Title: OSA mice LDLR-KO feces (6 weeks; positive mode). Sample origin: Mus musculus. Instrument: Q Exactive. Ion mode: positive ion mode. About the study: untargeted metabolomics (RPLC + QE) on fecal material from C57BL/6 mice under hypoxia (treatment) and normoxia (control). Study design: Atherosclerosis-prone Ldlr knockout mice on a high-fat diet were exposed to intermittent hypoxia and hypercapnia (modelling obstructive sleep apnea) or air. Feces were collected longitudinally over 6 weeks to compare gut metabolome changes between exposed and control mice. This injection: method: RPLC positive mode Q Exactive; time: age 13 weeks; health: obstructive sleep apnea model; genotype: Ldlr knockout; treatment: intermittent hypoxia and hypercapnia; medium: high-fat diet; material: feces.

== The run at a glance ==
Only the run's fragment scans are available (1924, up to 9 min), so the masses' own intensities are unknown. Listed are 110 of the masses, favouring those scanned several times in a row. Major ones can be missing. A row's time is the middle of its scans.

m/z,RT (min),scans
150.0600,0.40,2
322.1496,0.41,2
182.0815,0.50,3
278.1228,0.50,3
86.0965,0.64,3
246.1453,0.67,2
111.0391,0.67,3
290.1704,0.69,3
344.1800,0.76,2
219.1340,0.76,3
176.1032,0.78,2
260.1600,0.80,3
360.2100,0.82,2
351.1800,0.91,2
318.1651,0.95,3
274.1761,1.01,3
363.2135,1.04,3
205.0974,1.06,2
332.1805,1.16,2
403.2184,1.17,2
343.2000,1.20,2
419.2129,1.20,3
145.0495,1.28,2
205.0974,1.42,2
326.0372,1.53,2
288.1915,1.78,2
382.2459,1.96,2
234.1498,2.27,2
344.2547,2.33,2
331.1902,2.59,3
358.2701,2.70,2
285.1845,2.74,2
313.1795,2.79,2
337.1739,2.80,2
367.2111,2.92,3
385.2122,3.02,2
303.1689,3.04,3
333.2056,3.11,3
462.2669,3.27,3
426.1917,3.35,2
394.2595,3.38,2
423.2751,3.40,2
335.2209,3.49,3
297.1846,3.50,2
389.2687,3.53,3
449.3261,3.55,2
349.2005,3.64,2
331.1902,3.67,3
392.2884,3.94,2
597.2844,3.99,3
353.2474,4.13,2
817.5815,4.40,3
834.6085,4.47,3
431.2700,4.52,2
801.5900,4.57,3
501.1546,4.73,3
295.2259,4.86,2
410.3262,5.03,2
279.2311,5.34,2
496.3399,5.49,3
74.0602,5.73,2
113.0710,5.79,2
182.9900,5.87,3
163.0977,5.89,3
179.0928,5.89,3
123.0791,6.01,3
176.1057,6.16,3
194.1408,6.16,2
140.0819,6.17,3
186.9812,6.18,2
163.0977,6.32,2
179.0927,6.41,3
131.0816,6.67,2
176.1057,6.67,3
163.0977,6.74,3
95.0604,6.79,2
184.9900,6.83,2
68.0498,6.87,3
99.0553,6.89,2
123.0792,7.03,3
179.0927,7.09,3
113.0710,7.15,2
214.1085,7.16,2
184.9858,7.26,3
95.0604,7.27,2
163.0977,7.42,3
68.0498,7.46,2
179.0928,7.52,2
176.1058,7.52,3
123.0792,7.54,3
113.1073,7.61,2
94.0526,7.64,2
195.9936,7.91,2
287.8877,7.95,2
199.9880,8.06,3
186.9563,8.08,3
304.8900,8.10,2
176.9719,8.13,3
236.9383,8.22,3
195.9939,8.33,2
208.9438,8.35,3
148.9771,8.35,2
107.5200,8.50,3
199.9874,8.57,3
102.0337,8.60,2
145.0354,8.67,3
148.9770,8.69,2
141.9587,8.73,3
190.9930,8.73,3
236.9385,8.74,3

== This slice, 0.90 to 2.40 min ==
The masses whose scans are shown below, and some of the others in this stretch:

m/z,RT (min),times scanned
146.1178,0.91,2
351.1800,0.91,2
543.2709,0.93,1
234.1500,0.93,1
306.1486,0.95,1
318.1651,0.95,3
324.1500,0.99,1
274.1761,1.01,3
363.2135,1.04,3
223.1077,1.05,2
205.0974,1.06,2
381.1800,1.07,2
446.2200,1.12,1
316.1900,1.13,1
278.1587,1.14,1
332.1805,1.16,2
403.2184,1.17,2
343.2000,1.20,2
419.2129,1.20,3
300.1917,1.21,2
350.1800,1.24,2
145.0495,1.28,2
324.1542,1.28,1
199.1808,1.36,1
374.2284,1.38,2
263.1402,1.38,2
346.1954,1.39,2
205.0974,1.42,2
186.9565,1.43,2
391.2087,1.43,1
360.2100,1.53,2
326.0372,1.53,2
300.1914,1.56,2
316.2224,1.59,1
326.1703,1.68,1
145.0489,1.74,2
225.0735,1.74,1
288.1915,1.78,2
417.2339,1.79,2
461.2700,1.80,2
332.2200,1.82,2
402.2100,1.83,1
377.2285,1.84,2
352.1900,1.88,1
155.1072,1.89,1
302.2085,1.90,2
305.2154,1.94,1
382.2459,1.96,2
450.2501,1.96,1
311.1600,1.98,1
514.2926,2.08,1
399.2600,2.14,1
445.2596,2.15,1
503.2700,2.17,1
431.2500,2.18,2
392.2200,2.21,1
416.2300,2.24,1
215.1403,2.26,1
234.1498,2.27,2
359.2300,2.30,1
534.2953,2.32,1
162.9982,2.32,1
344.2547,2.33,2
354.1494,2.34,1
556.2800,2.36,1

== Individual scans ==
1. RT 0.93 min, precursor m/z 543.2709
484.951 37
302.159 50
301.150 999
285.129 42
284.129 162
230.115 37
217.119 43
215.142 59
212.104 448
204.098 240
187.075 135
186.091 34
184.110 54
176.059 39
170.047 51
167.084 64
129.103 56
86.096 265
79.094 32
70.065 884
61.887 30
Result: Ion C23H39N6O9+, likely [M+H]+ of C23H38N6O9; structure open. (p = 0.87).
Annotated peaks: 70.065 = C4H8N+; 86.096 = C5H12N+; 129.103 = C6H13N2O+; 187.075 = C12H11O2+; 204.098 = C7H14N3O4+; 212.104 = C9H14N3O3+; 284.129 = C17H18NO3+

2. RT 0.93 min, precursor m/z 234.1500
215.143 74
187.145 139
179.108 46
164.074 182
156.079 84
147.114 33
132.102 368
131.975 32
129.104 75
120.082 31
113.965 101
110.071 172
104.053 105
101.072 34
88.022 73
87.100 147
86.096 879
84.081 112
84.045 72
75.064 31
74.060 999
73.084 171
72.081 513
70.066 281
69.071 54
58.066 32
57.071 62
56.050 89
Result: Tentative formulas, best first: C14H20NO2+ 0.84. Top candidate: [M+H]+ of C14H19NO2. If C14H20NO2+: fragment formulas: 179.108 C11H15O2+, 132.102 C6H14NO2+, 86.096 C5H12N+, 84.081 C5H10N+, 84.045 C4H6NO+, 74.060 C3H8NO+, 72.081 C4H10N+, 70.066 C4H8N+, 69.071 C5H9+, 57.071 C4H9+, 56.050 C3H6N+.

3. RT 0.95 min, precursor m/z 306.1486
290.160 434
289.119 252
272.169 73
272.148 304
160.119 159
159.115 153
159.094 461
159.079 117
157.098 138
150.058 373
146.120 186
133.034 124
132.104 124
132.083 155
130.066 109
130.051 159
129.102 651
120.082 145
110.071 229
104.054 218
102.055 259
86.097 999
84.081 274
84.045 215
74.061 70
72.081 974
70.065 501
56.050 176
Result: Low-mass fragments fit 130.066 C9H8N+, 102.055 C4H8NO2+, 86.097 C5H12N+, 84.081 C5H10N+, 84.045 C4H6NO+, 74.061 C3H8NO+, 72.081 C4H10N+, 70.065 C4H8N+, 56.050 C3H6N+. Possible markers: 86.097 (leucine or isoleucine immonium), 84.081 (lysine or pipecolate immonium), 84.045 (glutamate or glutamine fragment).

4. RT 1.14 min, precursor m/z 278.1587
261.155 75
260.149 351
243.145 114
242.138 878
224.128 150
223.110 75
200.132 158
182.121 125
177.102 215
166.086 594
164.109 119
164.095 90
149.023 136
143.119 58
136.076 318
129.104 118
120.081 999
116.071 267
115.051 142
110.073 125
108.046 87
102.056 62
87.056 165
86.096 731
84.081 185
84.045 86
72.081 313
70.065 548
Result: Tentative formulas, best first: C12H24NO6+ 0.87. Top candidate: [M+H]+ of C12H23NO6. If C12H24NO6+: fragments: 260.149 C12H22NO5+, 242.138 C12H20NO4+, 224.128 C12H18NO3+, 166.086 C9H12NO2+, 149.023 C8H5O3+, 136.076 C8H10NO+, 120.081 C8H10N+, 116.071 C5H10NO2+, 102.056 C4H8NO2+, 86.096 C5H12N+, 84.081 C5H10N+, 84.045 C4H6NO+, 72.081 C4H10N+, 70.065 C4H8N+. Mass differences fit H2O to 260.149, 2 H2O to 242.138, 3 H2O to 224.128.

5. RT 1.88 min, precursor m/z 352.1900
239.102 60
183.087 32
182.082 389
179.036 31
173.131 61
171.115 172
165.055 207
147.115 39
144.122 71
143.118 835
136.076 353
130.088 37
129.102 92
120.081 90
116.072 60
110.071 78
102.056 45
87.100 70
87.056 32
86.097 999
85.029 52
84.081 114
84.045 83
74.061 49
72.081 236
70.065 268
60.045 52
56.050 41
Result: Ion C17H26N3O5+, likely [M+H]+ of C17H25N3O5; structure open. (p = 0.99).
Possible structures for C17H25N3O5 [M+H]+ (probability): Gly-Leu-Tyr, CC(C)CC(NC(=O)CN)C(=O)NC(Cc1ccc(O)cc1)C(=O)O: 0.07; Gly-Ile-Tyr, CCC(C)C(NC(=O)CN)C(=O)NC(Cc1ccc(O)cc1)C(=O)O: 0.06; Ile-Gly-Tyr, CCC(C)C(N)C(=O)NCC(=O)NC(Cc1ccc(O)cc1)C(=O)O: 0.06; Leu-Gly-Tyr, CC(C)CC(N)C(=O)NCC(=O)NC(Cc1ccc(O)cc1)C(=O)O: 0.05; something else: 0.76
Annotated peaks: 56.050 = C3H6N+; 60.045 = C2H6NO+; 70.065 = C4H8N+; 72.081 = C4H10N+; 74.061 = C3H8NO+; 84.045 = C4H6NO+; 84.081 = C5H10N+; 85.029 = C4H5O2+; 86.097 = C5H12N+; 102.056 = C4H8NO2+; 110.071 = C5H8N3+; 120.081 = C8H10N+; 129.102 = C6H13N2O+; 136.076 = C8H10NO+; 143.118 = C7H15N2O+; 165.055 = C9H9O3+; 182.082 = C9H12NO3+; 239.102 = C11H15N2O4+

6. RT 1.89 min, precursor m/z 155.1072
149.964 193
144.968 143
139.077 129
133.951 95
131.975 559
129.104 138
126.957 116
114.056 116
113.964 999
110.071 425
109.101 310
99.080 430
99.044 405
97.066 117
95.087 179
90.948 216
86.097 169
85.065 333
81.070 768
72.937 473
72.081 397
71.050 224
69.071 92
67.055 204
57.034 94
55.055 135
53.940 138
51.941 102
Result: Mass differences fit CH2O2 to 109.101, C4H8 to 99.044, C2H4O2 to 95.087. Low-mass fragments fit 109.101 C8H13+, 97.066 C6H9O+, 95.087 C7H11+, 86.097 C5H12N+, 81.070 C6H9+, 71.050 C4H7O+, 69.071 C5H9+, 67.055 C5H7+, 57.034 C3H5O+, 55.055 C4H7+. Possible markers: 86.097 (leucine or isoleucine immonium).

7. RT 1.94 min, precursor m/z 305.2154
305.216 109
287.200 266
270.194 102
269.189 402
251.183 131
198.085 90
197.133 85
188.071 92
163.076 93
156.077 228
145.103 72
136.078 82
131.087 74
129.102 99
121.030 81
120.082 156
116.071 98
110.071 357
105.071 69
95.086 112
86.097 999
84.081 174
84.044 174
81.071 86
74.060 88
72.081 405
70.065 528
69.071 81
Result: Mass differences fit 3 H2O to 251.183. Low-mass fragments fit 95.086 C7H11+, 86.097 C5H12N+, 84.081 C5H10N+, 84.044 C4H6NO+, 81.071 C6H9+, 74.060 C3H8NO+, 72.081 C4H10N+, 70.065 C4H8N+, 69.071 C5H9+. Possible markers: 86.097 (leucine or isoleucine immonium), 84.081 (lysine or pipecolate immonium), 84.044 (glutamate or glutamine fragment).

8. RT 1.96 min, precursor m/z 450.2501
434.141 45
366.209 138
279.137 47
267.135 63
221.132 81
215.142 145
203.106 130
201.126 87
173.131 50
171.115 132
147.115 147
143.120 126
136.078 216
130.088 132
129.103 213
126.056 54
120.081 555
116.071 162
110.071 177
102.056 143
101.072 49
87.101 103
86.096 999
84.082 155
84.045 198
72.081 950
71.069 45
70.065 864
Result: Low-mass fragments fit 120.081 C8H10N+, 116.071 C5H10NO2+, 102.056 C4H8NO2+, 86.096 C5H12N+, 84.082 C5H10N+, 84.045 C4H6NO+, 72.081 C4H10N+, 70.065 C4H8N+. Possible markers: 120.081 (phenylalanine immonium), 86.096 (leucine or isoleucine immonium), 84.082 (lysine or pipecolate immonium).

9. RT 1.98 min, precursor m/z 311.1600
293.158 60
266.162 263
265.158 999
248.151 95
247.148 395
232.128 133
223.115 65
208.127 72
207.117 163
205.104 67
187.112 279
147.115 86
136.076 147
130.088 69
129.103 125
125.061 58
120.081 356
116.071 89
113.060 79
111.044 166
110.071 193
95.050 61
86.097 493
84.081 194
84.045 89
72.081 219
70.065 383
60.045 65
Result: Best ion formula, uncertain: C15H23N2O5+. The call may need more than this one scan. (p = 0.67).
Annotated peaks: 60.045 = C2H6NO+; 70.065 = C4H8N+; 72.081 = C4H10N+; 84.045 = C4H6NO+; 84.081 = C5H10N+; 86.097 = C5H12N+; 95.050 = C6H7O+; 111.044 = C6H7O2+; 113.060 = C6H9O2+; 116.071 = C5H10NO2+; 120.081 = C8H10N+; 129.103 = C6H13N2O+; 136.076 = C8H10NO+; 187.112 = C13H15O+

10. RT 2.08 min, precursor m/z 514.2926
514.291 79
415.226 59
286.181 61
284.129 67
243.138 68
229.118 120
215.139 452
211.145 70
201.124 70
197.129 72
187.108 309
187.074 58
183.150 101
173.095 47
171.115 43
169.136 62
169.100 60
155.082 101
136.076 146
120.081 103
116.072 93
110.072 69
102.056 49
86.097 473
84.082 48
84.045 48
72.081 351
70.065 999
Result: Tentative formulas, best first: C25H44N3O6S+ 0.08. Low-mass fragments fit 120.081 C8H10N+, 86.097 C5H12N+, 72.081 C4H10N+, 70.065 C4H8N+. Possible markers: 86.097 (leucine or isoleucine immonium), 70.065 (proline immonium).

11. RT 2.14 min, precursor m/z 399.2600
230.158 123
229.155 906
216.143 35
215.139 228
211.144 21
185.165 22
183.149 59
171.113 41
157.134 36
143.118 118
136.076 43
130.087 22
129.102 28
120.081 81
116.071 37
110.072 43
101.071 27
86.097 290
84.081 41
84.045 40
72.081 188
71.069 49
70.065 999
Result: [M+H]+ of C19H34N4O5; a weak lead is CCC(C)C(NC(=O)C1CCCN1C(=O)C(NC(=O)C(C)N)C(C)C)C(=O)O or something close to it. (p = 0.52). Class: Polypeptides.
Possible structures for C19H34N4O5 [M+H]+ (probability): CCC(C)C(NC(=O)C1CCCN1C(=O)C(NC(=O)C(C)N)C(C)C)C(=O)O: 0.12; CCC(C)C(NC(=O)C1CCCN1C(=O)C(C)NC(=O)C(N)C(C)C)C(=O)O (in silico): 0.04; something else: 0.84
Annotated peaks: 70.065 = C4H8N+; 72.081 = C4H10N+; 84.081 = C5H10N+; 86.097 = C5H12N+; 110.072 = C5H8N3+; 120.081 = C8H10N+; 136.076 = C8H10NO+; 143.118 = C7H15N2O+; 171.113 = C8H15N2O2+; 183.149 = C10H19N2O+; 215.139 = C10H19N2O3+; 229.155 = C11H21N2O3+

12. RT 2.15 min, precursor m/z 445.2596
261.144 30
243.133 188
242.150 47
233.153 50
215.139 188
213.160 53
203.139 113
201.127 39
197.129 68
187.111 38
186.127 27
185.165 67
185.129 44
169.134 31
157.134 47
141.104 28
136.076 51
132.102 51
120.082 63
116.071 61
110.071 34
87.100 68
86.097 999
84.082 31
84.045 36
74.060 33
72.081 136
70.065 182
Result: Low-mass fragments fit 116.071 C5H10NO2+, 86.097 C5H12N+, 72.081 C4H10N+, 70.065 C4H8N+. Possible markers: 86.097 (leucine or isoleucine immonium), 70.065 (proline immonium).

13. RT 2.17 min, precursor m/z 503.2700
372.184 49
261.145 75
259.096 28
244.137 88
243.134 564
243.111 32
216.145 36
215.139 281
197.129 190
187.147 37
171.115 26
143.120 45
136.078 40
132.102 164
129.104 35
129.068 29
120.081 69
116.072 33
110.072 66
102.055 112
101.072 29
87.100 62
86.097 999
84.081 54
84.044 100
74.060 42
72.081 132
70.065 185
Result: [M+H]+ of C22H38N4O9; a weak lead is CC(C)CC(N)C(=O)NC(CCC(=O)O)C(=O)NC(CCC(=O)O)C(=O)NC(CC(C)C)C(=O)O or something close to it. (p = 0.52). Class: Polypeptides.
Possible structures for C22H38N4O9 [M+H]+ (probability): CC(C)CC(N)C(=O)NC(CCC(=O)O)C(=O)NC(CCC(=O)O)C(=O)NC(CC(C)C)C(=O)O: 0.34; something else: 0.66
Annotated peaks: 70.065 = C4H8N+; 72.081 = C4H10N+; 74.060 = C3H8NO+; 84.044 = C4H6NO+; 84.081 = C5H10N+; 86.097 = C5H12N+; 102.055 = C4H8NO2+; 110.072 = C5H8N3+; 120.081 = C8H10N+; 132.102 = C6H14NO2+; 197.129 = C10H17N2O2+; 215.139 = C10H19N2O3+; 243.134 = C11H19N2O4+; 261.145 = C11H21N2O5+

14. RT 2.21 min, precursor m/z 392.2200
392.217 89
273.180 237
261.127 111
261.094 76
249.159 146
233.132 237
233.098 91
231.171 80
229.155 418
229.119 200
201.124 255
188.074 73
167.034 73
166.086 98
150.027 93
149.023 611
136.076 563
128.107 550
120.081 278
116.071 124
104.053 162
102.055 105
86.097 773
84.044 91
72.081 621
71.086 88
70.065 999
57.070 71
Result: [M+H]+ of C20H29N3O5; a weak lead is Tyr-Pro-Ile, CCC(C)C(NC(=O)C1CCCN1C(=O)C(N)Cc1ccc(O)cc1)C(=O)O or something close to it. (p = 0.50).
Annotated peaks: 57.070 = C4H9+; 70.065 = C4H8N+; 71.086 = C5H11+; 72.081 = C4H10N+; 84.044 = C4H6NO+; 86.097 = C5H12N+; 102.055 = C4H8NO2+; 116.071 = C5H10NO2+; 120.081 = C8H10N+; 128.107 = C7H14NO+; 136.076 = C8H10NO+; 149.023 = C8H5O3+; 166.086 = C9H12NO2+; 167.034 = C8H7O4+; 201.124 = C9H17N2O3+; 229.119 = C10H17N2O4+; 229.155 = C11H21N2O3+; 231.171 = C11H23N2O3+; 233.132 = C18H17+; 249.159 = C14H21N2O2+; 261.127 = C19H17O+; 273.180 = C13H25N2O4+; 392.217 = C20H30N3O5+ precursor

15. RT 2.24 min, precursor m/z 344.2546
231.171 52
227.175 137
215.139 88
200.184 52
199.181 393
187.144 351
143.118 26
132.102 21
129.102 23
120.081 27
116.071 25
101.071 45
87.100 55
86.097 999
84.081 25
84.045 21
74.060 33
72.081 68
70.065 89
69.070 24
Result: Ion C17H34N3O4+, likely [M+H]+ of C17H33N3O4; structure open. (p = 1.00).
Possible structures for C17H33N3O4 [M+H]+ (probability): Leu-Leu-Val, CC(C)CC(N)C(=O)NC(CC(C)C)C(=O)NC(C(=O)O)C(C)C: 0.05; Ile-Leu-Val, CCC(C)C(N)C(=O)NC(CC(C)C)C(=O)NC(C(=O)O)C(C)C: 0.03; Leu-Ile-Val, CCC(C)C(NC(=O)C(N)CC(C)C)C(=O)NC(C(=O)O)C(C)C: 0.03; something else: 0.89
Annotated peaks: 70.065 = C4H8N+; 72.081 = C4H10N+; 86.097 = C5H12N+; 101.071 = C4H9N2O+; 187.144 = C9H19N2O2+; 199.181 = C11H23N2O+; 215.139 = C10H19N2O3+; 227.175 = C12H23N2O2+; 231.171 = C11H23N2O3+

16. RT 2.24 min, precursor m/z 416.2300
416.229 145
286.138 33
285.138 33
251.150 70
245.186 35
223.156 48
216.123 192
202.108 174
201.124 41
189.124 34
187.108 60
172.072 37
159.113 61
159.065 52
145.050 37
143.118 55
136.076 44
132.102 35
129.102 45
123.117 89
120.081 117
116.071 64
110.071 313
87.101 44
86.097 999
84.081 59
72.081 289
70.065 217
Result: Low-mass fragments fit 123.117 C9H15+, 120.081 C8H10N+, 116.071 C5H10NO2+, 86.097 C5H12N+, 84.081 C5H10N+, 72.081 C4H10N+, 70.065 C4H8N+. Possible markers: 86.097 (leucine or isoleucine immonium), 70.065 (proline immonium).

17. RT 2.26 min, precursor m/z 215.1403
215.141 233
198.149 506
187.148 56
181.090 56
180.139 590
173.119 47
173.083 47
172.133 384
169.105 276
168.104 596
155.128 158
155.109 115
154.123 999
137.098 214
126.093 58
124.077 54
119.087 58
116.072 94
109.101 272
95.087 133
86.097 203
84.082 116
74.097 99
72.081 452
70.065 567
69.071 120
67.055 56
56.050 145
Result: Best ion formula, uncertain: C10H19N2O3+. Possibly formed in the source. (p = 0.76).
Annotated peaks: 56.050 = C3H6N+; 67.055 = C5H7+; 69.071 = C5H9+; 70.065 = C4H8N+; 72.081 = C4H10N+; 74.097 = C4H12N+; 84.082 = C5H10N+; 86.097 = C5H12N+; 95.087 = C7H11+; 109.101 = C8H13+; 116.072 = C5H10NO2+ (C5H9NO lost); 126.093 = C7H12NO+ (C3H7NO2 lost); 154.123 = C9H16NO+ (CH3NO2 lost); 172.133 = C9H18NO2+ (HNCO lost); 215.141 = C10H19N2O3+ precursor

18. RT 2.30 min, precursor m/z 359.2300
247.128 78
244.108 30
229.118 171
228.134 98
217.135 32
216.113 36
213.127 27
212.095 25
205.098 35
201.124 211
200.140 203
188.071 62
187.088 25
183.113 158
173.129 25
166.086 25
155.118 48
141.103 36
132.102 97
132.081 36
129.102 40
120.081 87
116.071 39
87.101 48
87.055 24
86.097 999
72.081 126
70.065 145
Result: [M+H]+ of C16H30N4O5; a weak lead is Leu-Asn-Ile, CCC(C)C(NC(=O)C(CC(N)=O)NC(=O)C(N)CC(C)C)C(=O)O or something close to it. (p = 0.51).
Possible structures for C16H30N4O5 [M+H]+ (probability): Leu-Asn-Ile, CCC(C)C(NC(=O)C(CC(N)=O)NC(=O)C(N)CC(C)C)C(=O)O: 0.17; Ile-Asn-Ile, CCC(C)C(N)C(=O)NC(CC(N)=O)C(=O)NC(C(=O)O)C(C)CC: 0.12; Ile-Asn-Leu, CCC(C)C(N)C(=O)NC(CC(N)=O)C(=O)NC(CC(C)C)C(=O)O: 0.07; Leu-Asn-Leu, CC(C)CC(N)C(=O)NC(CC(N)=O)C(=O)NC(CC(C)C)C(=O)O: 0.06; something else: 0.58
Annotated peaks: 70.065 = C4H8N+; 72.081 = C4H10N+; 86.097 = C5H12N+; 120.081 = C8H10N+; 129.102 = C6H13N2O+; 132.102 = C6H14NO2+; 155.118 = C8H15N2O+; 183.113 = C9H15N2O2+; 188.071 = C11H10NO2+; 200.140 = C9H18N3O2+; 201.124 = C9H17N2O3+; 228.134 = C10H18N3O3+; 229.118 = C10H17N2O4+; 247.128 = C10H19N2O5+

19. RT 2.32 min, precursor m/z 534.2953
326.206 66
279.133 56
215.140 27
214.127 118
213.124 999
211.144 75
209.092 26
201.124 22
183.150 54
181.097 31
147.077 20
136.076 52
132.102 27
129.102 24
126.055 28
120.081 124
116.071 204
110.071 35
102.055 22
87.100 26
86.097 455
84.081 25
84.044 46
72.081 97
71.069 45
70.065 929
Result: Low-mass fragments fit 120.081 C8H10N+, 116.071 C5H10NO2+, 86.097 C5H12N+, 72.081 C4H10N+, 70.065 C4H8N+. Possible markers: 86.097 (leucine or isoleucine immonium), 70.065 (proline immonium).

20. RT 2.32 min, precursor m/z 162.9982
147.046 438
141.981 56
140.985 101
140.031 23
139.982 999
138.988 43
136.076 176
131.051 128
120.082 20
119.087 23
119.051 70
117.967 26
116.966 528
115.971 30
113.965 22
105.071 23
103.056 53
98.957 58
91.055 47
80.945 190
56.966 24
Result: Reads as inorganic or metal-containing ion. (p = 0.80)

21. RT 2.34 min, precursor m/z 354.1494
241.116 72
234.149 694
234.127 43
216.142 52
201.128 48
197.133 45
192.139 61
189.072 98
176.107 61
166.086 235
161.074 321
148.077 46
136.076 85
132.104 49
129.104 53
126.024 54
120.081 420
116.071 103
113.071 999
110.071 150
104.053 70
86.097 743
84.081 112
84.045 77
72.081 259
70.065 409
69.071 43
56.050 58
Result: Likely Gly-Met-Phe, CSCCC(NC(=O)CN)C(=O)NC(Cc1ccccc1)C(=O)O or a close isomer (C16H23N3O4S, [M+H]+). (p = 0.74).
Annotated peaks: 56.050 = C3H6N+; 69.071 = C5H9+; 70.065 = C4H8N+; 72.081 = C4H10N+; 84.045 = C4H6NO+; 84.081 = C5H10N+; 86.097 = C5H12N+; 104.053 = C4H10NS+; 110.071 = C5H8N3+; 113.071 = C5H9N2O+; 116.071 = C5H10NO2+; 120.081 = C8H10N+; 136.076 = C8H10NO+; 161.074 = C6H13N2OS+; 166.086 = C9H12NO2+; 176.107 = C11H14NO+; 189.072 = C12H13S+; 192.139 = C12H18NO+; 197.133 = C15H17+; 201.128 = C14H17O+; 234.127 = C9H20N3O2S+; 234.149 = C14H20NO2+

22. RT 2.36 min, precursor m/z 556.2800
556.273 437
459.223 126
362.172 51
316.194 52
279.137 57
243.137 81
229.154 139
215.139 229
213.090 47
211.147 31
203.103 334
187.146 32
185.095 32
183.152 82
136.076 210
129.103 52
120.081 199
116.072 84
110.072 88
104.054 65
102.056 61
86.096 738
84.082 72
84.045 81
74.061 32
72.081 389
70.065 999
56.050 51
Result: Best ion formula, uncertain: C28H38N5O7+. This scan alone may not settle the call. (p = 0.63).
Annotated peaks: 56.050 = C3H6N+; 70.065 = C4H8N+; 72.081 = C4H10N+; 84.045 = C4H6NO+; 84.082 = C5H10N+; 86.096 = C5H12N+; 102.056 = C4H8NO2+; 120.081 = C8H10N+; 129.103 = C6H13N2O+; 136.076 = C8H10NO+; 203.103 = C8H15N2O4+; 215.139 = C10H19N2O3+; 229.154 = C11H21N2O3+; 243.137 = C16H19O2+; 279.137 = C19H19O2+; 459.223 = C23H31N4O6+ (C5H7NO lost); 556.273 = C28H38N5O7+ precursor

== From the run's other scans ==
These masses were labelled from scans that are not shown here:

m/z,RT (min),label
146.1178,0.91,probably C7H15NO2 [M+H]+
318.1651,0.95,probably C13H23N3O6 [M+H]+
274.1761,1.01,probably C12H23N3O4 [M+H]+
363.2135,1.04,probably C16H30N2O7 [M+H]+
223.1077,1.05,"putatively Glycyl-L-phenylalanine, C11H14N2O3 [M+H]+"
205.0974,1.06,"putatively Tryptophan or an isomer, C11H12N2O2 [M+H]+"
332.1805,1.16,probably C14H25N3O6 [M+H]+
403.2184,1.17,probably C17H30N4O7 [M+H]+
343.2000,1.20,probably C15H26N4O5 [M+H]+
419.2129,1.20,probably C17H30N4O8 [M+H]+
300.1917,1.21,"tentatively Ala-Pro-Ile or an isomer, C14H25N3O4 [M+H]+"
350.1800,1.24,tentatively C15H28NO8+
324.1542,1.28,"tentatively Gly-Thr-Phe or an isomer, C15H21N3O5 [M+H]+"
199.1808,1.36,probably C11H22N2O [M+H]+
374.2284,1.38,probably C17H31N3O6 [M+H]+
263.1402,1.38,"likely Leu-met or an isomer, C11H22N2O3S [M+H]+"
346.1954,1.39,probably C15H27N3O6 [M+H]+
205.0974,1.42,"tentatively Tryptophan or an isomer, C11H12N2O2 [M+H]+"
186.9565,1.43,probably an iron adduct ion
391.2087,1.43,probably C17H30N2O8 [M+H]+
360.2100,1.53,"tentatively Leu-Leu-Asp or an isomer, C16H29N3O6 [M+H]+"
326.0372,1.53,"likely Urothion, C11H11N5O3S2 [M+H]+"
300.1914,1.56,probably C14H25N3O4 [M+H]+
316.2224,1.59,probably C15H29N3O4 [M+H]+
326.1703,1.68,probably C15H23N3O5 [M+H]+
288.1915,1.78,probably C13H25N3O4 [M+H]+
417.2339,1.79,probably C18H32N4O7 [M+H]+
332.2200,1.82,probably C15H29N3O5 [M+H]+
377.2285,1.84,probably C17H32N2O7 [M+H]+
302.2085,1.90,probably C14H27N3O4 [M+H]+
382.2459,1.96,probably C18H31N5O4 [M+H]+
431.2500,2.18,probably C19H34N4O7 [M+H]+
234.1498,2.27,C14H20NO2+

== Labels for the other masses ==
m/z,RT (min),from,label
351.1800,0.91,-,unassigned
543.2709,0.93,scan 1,probably C23H38N6O9 [M+H]+
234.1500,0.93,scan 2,unassigned
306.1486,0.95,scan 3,unassigned
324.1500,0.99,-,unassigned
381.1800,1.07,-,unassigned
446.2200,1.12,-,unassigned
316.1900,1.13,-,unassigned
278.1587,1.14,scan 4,unassigned
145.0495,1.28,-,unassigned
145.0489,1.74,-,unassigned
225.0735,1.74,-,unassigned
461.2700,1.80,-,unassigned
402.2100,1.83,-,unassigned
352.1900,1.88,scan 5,probably C17H25N3O5 [M+H]+
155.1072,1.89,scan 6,unassigned
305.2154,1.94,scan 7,unassigned
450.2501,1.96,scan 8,unassigned
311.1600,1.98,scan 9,tentatively C15H23N2O5+
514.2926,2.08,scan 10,unassigned
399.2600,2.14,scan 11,"tentatively CCC(C)C(NC(=O)C1CCCN1C(=O)C(NC(=O)C(C)N)C(C)C)C(=O)O or an isomer, C19H34N4O5 [M+H]+"
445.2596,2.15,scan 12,unassigned
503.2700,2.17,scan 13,"tentatively CC(C)CC(N)C(=O)NC(CCC(=O)O)C(=O)NC(CCC(=O)O)C(=O)NC(CC(C)C)C(=O)O or an isomer, C22H38N4O9 [M+H]+"
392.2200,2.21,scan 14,"tentatively Tyr-Pro-Ile or an isomer, C20H29N3O5 [M+H]+"
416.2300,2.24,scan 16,unassigned
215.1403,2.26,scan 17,tentatively C10H19N2O3+
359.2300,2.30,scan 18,"tentatively Leu-Asn-Ile or an isomer, C16H30N4O5 [M+H]+"
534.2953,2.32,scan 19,unassigned
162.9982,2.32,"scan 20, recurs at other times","probably an inorganic or metal-containing ion (perhaps background, or a peak's tail)"
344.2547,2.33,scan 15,probably C17H33N3O4 [M+H]+
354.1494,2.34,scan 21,"likely Gly-Met-Phe or an isomer, C16H23N3O4S [M+H]+"
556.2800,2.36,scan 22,tentatively C28H38N5O7+